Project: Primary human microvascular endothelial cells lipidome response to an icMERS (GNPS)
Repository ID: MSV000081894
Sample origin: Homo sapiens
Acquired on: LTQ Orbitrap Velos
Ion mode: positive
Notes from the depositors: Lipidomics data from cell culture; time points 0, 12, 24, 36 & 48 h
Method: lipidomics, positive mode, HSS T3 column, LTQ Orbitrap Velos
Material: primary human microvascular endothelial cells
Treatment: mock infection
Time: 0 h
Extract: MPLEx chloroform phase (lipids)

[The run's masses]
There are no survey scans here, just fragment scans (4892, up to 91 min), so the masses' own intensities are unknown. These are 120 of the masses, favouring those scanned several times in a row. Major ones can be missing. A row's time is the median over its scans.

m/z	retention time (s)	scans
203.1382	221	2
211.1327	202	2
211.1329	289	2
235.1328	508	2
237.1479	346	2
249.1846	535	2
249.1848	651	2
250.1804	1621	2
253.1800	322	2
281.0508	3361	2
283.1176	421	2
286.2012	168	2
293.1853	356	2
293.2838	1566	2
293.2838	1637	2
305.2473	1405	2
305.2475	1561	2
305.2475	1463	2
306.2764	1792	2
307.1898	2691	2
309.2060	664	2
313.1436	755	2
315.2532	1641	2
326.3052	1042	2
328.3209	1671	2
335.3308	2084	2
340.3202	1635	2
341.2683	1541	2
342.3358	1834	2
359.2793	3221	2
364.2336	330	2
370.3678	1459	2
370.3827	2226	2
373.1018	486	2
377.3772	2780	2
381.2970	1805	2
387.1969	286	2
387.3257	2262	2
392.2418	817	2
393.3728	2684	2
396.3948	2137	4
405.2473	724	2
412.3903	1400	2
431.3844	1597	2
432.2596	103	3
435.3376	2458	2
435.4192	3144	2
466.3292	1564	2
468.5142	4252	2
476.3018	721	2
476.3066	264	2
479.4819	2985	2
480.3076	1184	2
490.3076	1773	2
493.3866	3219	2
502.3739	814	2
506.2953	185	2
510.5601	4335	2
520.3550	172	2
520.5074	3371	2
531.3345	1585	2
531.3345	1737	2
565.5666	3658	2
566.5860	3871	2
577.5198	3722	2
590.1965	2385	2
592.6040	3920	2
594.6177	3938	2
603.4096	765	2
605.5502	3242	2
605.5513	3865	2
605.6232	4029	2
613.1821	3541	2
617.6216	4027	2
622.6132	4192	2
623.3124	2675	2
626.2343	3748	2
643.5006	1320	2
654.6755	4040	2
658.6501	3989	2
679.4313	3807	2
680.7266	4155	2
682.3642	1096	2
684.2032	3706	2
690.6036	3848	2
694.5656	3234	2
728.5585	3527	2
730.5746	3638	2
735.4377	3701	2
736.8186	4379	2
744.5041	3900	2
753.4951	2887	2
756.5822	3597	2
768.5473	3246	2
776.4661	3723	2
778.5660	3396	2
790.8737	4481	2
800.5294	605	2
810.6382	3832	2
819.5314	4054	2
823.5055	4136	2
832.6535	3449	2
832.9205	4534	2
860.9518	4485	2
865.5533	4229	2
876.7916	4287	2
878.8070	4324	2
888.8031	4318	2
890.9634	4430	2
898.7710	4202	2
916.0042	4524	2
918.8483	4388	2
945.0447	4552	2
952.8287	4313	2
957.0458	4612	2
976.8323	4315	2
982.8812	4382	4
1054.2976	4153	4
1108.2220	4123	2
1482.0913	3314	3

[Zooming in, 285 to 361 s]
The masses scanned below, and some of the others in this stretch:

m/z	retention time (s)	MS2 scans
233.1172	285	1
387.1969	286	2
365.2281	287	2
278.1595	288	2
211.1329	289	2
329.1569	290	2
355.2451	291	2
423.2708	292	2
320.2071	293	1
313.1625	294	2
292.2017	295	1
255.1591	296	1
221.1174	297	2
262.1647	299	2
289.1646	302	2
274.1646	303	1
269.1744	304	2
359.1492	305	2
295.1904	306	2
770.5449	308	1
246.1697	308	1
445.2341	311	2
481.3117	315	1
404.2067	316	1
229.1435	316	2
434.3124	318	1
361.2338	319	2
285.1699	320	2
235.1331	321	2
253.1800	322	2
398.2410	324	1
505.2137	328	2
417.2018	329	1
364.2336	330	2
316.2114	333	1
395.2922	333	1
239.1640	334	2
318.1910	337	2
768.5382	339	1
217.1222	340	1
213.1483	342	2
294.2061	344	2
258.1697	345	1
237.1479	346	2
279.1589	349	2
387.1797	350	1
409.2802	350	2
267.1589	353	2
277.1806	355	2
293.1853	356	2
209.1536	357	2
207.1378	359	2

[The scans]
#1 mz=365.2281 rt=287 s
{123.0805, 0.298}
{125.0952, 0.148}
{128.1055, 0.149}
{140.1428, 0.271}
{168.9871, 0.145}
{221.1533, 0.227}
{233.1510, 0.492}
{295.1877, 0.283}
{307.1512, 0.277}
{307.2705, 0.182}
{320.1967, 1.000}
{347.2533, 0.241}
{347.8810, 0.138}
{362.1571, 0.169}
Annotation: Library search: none. Formula: undetermined. Small ions: 140.1428 C9H18N+, 123.0805 C8H11O+.

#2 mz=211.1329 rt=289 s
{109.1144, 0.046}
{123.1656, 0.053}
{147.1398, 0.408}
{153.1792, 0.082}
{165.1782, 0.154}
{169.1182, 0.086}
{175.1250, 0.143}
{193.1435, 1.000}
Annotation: Ion formula C12H19O3+; adduct and structure open. This scan alone may not settle the call. Much of the strong signal is not assigned to this ion.

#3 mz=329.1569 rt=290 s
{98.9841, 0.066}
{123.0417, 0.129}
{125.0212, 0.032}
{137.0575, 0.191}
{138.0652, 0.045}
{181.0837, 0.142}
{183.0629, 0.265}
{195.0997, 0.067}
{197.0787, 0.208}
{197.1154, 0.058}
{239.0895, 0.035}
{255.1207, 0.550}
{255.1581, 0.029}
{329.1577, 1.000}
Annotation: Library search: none. Formula candidates: C14H26NaO7+ 0.16. Losses from the precursor: C5H8O4 to 197.1154.

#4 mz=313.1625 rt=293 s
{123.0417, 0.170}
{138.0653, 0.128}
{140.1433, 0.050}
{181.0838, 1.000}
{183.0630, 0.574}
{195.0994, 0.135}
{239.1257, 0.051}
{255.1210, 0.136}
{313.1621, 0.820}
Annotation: Likely formula C14H26O6 ([M+Na]+, ion C14H26NaO6+).
Peak formulas, by exact mass:
  313.1621 C14H26NaO6+ precursor
  255.1210 C11H20NaO5+
  239.1257 C11H20NaO4+
  195.0994 C9H16NaO3+
  183.0630 C7H12NaO4+
  181.0838 C8H14NaO3+
  123.0417 C5H8NaO2+

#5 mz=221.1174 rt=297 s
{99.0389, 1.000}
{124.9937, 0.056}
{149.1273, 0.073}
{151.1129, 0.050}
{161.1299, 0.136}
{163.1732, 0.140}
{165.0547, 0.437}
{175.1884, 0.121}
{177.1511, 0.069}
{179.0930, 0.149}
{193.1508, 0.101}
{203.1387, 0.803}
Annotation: Ion formula C13H17O3+; adduct and structure open. This scan alone may not settle the call. Much of the strong signal is not assigned to this ion.

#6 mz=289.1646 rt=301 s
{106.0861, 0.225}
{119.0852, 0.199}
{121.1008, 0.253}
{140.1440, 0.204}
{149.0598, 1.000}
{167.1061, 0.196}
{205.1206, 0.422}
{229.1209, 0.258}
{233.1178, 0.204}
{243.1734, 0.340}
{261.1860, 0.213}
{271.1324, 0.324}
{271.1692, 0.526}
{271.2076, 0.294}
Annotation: Tentative composition C14H25O6+. Another ion of the same compound would help confirm this.

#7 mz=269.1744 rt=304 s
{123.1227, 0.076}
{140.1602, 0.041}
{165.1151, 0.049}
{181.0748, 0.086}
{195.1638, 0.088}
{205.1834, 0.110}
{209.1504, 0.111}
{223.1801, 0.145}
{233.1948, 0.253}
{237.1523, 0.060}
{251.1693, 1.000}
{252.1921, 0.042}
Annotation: Tentative composition C15H25O4+. Much of the strong signal is not assigned to this ion.

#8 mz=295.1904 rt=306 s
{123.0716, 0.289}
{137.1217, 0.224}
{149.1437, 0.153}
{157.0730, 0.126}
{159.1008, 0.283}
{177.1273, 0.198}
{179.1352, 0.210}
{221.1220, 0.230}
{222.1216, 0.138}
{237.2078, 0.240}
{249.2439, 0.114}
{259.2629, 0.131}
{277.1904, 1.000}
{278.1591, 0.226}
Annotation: Ion formula C17H27O4+; adduct and structure open. This scan alone may not settle the call. Much of the strong signal is not assigned to this ion.

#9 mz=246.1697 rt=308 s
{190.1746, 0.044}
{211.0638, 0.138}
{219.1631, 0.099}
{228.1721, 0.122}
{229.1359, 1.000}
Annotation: Tentative composition C12H24NO4+. This scan alone may not settle the call. Much of the strong signal is not assigned to this ion.

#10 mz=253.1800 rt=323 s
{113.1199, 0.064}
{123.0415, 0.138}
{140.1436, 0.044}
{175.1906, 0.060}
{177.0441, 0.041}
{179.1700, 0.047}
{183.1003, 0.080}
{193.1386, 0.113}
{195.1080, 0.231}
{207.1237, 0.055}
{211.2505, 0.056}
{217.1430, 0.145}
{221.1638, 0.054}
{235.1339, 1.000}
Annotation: Ion formula C15H25O3+; adduct and structure open. This scan alone may not settle the call. Much of the strong signal is not assigned to this ion.

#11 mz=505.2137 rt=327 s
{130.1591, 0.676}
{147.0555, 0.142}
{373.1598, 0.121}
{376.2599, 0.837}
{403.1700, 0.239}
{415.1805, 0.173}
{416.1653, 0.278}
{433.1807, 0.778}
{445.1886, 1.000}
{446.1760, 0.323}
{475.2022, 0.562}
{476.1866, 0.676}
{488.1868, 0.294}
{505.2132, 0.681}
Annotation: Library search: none. Formula: undetermined. Losses from the precursor: NH3 to 488.1868, CH2O to 475.2022. Small ions: 130.1591 C8H20N+.

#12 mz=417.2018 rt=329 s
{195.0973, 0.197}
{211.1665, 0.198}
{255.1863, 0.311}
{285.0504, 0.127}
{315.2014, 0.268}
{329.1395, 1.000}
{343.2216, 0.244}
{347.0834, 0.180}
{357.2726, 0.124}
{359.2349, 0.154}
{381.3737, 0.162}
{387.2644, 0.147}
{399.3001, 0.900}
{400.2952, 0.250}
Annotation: Tentative composition C22H29N2O6+. Much of the strong signal is not assigned to this ion.

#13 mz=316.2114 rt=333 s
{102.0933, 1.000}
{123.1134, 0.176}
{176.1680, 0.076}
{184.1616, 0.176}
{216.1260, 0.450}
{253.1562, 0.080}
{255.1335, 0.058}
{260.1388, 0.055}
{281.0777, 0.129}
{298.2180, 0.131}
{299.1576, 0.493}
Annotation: Tentative composition C16H30NO5+. This scan alone may not settle the call. Much of the strong signal is not assigned to this ion.

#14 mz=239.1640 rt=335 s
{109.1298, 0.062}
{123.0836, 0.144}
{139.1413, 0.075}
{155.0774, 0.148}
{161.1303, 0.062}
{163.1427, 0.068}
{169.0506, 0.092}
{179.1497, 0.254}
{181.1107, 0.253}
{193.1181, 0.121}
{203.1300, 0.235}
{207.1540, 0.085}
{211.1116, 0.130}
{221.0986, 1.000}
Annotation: Ion formula C14H23O3+; adduct and structure open. This scan alone may not settle the call. Much of the strong signal is not assigned to this ion.

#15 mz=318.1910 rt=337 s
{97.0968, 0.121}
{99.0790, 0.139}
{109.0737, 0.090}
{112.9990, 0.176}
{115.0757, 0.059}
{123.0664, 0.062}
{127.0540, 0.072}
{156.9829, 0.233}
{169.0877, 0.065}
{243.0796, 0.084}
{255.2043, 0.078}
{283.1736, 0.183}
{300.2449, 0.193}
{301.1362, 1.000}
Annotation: Ion formula C15H28NO6+; adduct and structure open. This scan alone may not settle the call. Much of the strong signal is not assigned to this ion.

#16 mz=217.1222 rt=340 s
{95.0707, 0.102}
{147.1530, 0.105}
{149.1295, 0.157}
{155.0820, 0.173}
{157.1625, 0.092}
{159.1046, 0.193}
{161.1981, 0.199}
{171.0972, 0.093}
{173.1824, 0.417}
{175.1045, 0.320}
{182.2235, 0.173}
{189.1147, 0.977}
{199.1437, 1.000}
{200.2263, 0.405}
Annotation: Tentative composition C14H17O2+. This scan alone may not settle the call. Much of the strong signal is not assigned to this ion.

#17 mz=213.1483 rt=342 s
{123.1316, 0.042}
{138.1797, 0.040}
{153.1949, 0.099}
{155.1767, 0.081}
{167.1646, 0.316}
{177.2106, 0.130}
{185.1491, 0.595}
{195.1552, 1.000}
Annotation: Ion formula C12H21O3+; adduct and structure open. This scan alone may not settle the call. Much of the strong signal is not assigned to this ion.

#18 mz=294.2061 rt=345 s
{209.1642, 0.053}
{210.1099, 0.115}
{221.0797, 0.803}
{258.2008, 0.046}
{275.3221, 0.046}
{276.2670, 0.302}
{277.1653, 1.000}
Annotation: Tentative composition C17H28NO3+. Much of the strong signal is not assigned to this ion.

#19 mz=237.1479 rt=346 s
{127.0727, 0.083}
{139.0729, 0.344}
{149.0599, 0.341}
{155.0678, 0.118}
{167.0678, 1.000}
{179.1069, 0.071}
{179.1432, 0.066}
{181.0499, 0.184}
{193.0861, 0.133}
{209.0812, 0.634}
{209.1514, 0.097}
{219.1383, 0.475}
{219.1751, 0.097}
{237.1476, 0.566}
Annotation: Likely formula C14H20O3 ([M+H]+, ion C14H21O3+). Much of the strong signal is not assigned to this ion.

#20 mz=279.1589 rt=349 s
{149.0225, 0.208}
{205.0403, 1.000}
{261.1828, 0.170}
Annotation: Tentative composition C16H23O4+. Much of the strong signal is not assigned to this ion.

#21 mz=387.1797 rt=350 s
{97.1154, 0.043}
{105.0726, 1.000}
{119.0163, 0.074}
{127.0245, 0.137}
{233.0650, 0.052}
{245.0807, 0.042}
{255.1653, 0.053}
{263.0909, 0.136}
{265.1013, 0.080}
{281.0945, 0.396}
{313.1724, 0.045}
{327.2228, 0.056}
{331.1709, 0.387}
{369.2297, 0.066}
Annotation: Tentative composition C22H27O6+. Much of the strong signal is not assigned to this ion.

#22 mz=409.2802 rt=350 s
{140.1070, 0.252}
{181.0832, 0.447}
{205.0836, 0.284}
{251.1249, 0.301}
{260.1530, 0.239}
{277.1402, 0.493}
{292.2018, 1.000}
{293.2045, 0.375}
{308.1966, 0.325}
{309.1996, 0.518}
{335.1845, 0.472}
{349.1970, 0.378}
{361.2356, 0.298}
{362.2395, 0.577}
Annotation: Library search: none. Formula: undetermined. Small ions: 140.1070 C8H14NO+.

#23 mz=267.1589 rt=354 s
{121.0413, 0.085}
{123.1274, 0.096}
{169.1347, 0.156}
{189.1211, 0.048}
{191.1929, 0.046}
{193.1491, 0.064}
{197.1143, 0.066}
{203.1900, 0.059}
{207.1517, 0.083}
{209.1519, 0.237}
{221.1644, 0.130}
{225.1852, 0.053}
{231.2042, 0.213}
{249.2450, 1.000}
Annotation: Ion formula C15H23O4+; adduct and structure open. This scan alone may not settle the call. Much of the strong signal is not assigned to this ion.

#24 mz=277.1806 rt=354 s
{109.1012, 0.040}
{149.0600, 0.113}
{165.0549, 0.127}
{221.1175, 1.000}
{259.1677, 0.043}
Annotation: Likely formula C17H24O3 ([M+H]+, ion C17H25O3+).
Peak formulas, by exact mass:
  221.1175 C13H17O3+
  165.0549 C9H9O3+
  149.0600 C9H9O2+
  109.1012 C8H13+

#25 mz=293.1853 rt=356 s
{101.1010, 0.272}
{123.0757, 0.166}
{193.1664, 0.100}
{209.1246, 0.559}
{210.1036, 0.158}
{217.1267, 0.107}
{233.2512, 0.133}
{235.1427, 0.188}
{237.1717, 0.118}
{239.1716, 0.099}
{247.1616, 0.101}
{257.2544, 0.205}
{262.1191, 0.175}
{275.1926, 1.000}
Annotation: Tentative composition C16H25N2O3+. This scan alone may not settle the call. Much of the strong signal is not assigned to this ion.

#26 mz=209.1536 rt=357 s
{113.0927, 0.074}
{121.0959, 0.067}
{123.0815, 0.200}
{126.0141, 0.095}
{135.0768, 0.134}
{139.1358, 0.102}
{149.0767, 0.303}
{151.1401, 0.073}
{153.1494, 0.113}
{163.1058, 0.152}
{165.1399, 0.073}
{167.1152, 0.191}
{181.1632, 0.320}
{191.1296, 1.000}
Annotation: Ion formula C13H21O2+; adduct and structure open. This scan alone may not settle the call. Much of the strong signal is not assigned to this ion.

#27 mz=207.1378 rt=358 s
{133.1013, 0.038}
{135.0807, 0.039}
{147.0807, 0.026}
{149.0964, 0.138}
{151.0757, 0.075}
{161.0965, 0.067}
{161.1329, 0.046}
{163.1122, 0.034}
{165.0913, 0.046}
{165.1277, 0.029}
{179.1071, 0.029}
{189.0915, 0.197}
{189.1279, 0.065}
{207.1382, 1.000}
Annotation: Likely formula C13H18O2 ([M+H]+, ion C13H19O2+).
Peak formulas, by exact mass:
  207.1382 C13H19O2+ precursor
  189.1279 C13H17O+
  179.1071 C11H15O2+
  165.1277 C11H17O+
  165.0913 C10H13O2+
  163.1122 C11H15O+
  161.1329 C12H17+
  161.0965 C11H13O+
  151.0757 C9H11O2+
  149.0964 C10H13O+
  147.0807 C10H11O+
  135.0807 C9H11O+
  133.1013 C10H13+

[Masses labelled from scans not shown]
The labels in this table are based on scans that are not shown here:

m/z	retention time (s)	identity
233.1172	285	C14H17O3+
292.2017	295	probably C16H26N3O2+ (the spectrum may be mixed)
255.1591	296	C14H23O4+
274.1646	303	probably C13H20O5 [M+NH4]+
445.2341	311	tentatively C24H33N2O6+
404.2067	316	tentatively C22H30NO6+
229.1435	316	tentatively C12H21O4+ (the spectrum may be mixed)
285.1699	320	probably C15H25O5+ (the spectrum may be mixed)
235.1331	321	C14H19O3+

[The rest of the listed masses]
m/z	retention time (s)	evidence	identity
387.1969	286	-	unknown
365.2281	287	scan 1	unknown
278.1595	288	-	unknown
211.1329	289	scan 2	probably C12H19O3+ (the spectrum may be mixed)
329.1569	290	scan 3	unknown
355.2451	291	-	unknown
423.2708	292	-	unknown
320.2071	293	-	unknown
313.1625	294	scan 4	probably C14H26O6 [M+Na]+
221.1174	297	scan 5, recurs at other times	probably C13H17O3+ (the spectrum may be mixed) (perhaps background, or a peak's tail)
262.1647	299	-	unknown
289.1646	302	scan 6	tentatively C14H25O6+
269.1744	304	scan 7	tentatively C15H25O4+ (the spectrum may be mixed)
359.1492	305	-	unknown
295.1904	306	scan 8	probably C17H27O4+ (the spectrum may be mixed)
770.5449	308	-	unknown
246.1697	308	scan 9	tentatively C12H24NO4+ (the spectrum may be mixed)
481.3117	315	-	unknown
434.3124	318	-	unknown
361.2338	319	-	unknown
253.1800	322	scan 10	probably C15H25O3+ (the spectrum may be mixed)
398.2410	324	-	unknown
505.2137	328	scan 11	unknown
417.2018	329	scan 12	tentatively C22H29N2O6+ (the spectrum may be mixed)
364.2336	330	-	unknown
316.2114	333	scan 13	tentatively C16H30NO5+ (the spectrum may be mixed)
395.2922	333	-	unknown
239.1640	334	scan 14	probably C14H23O3+ (the spectrum may be mixed)
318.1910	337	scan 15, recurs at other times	probably C15H28NO6+ (the spectrum may be mixed) (perhaps background, or a peak's tail)
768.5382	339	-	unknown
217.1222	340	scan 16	tentatively C14H17O2+ (the spectrum may be mixed)
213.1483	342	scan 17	probably C12H21O3+ (the spectrum may be mixed)
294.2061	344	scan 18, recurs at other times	tentatively C17H28NO3+ (the spectrum may be mixed) (perhaps background, or a peak's tail)
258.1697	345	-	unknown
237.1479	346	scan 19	probably C14H20O3 [M+H]+ (the spectrum may be mixed)
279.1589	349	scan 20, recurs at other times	tentatively C16H23O4+ (the spectrum may be mixed) (perhaps background, or a peak's tail)
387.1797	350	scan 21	tentatively C22H27O6+ (the spectrum may be mixed)
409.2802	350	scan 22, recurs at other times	unknown (perhaps background, or a peak's tail)
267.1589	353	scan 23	probably C15H23O4+ (the spectrum may be mixed)
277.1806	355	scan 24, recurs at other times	probably C17H24O3 [M+H]+ (perhaps background, or a peak's tail)
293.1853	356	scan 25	tentatively C16H25N2O3+ (the spectrum may be mixed)
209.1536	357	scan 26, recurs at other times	probably C13H21O2+ (the spectrum may be mixed) (perhaps background, or a peak's tail)
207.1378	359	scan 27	probably C13H18O2 [M+H]+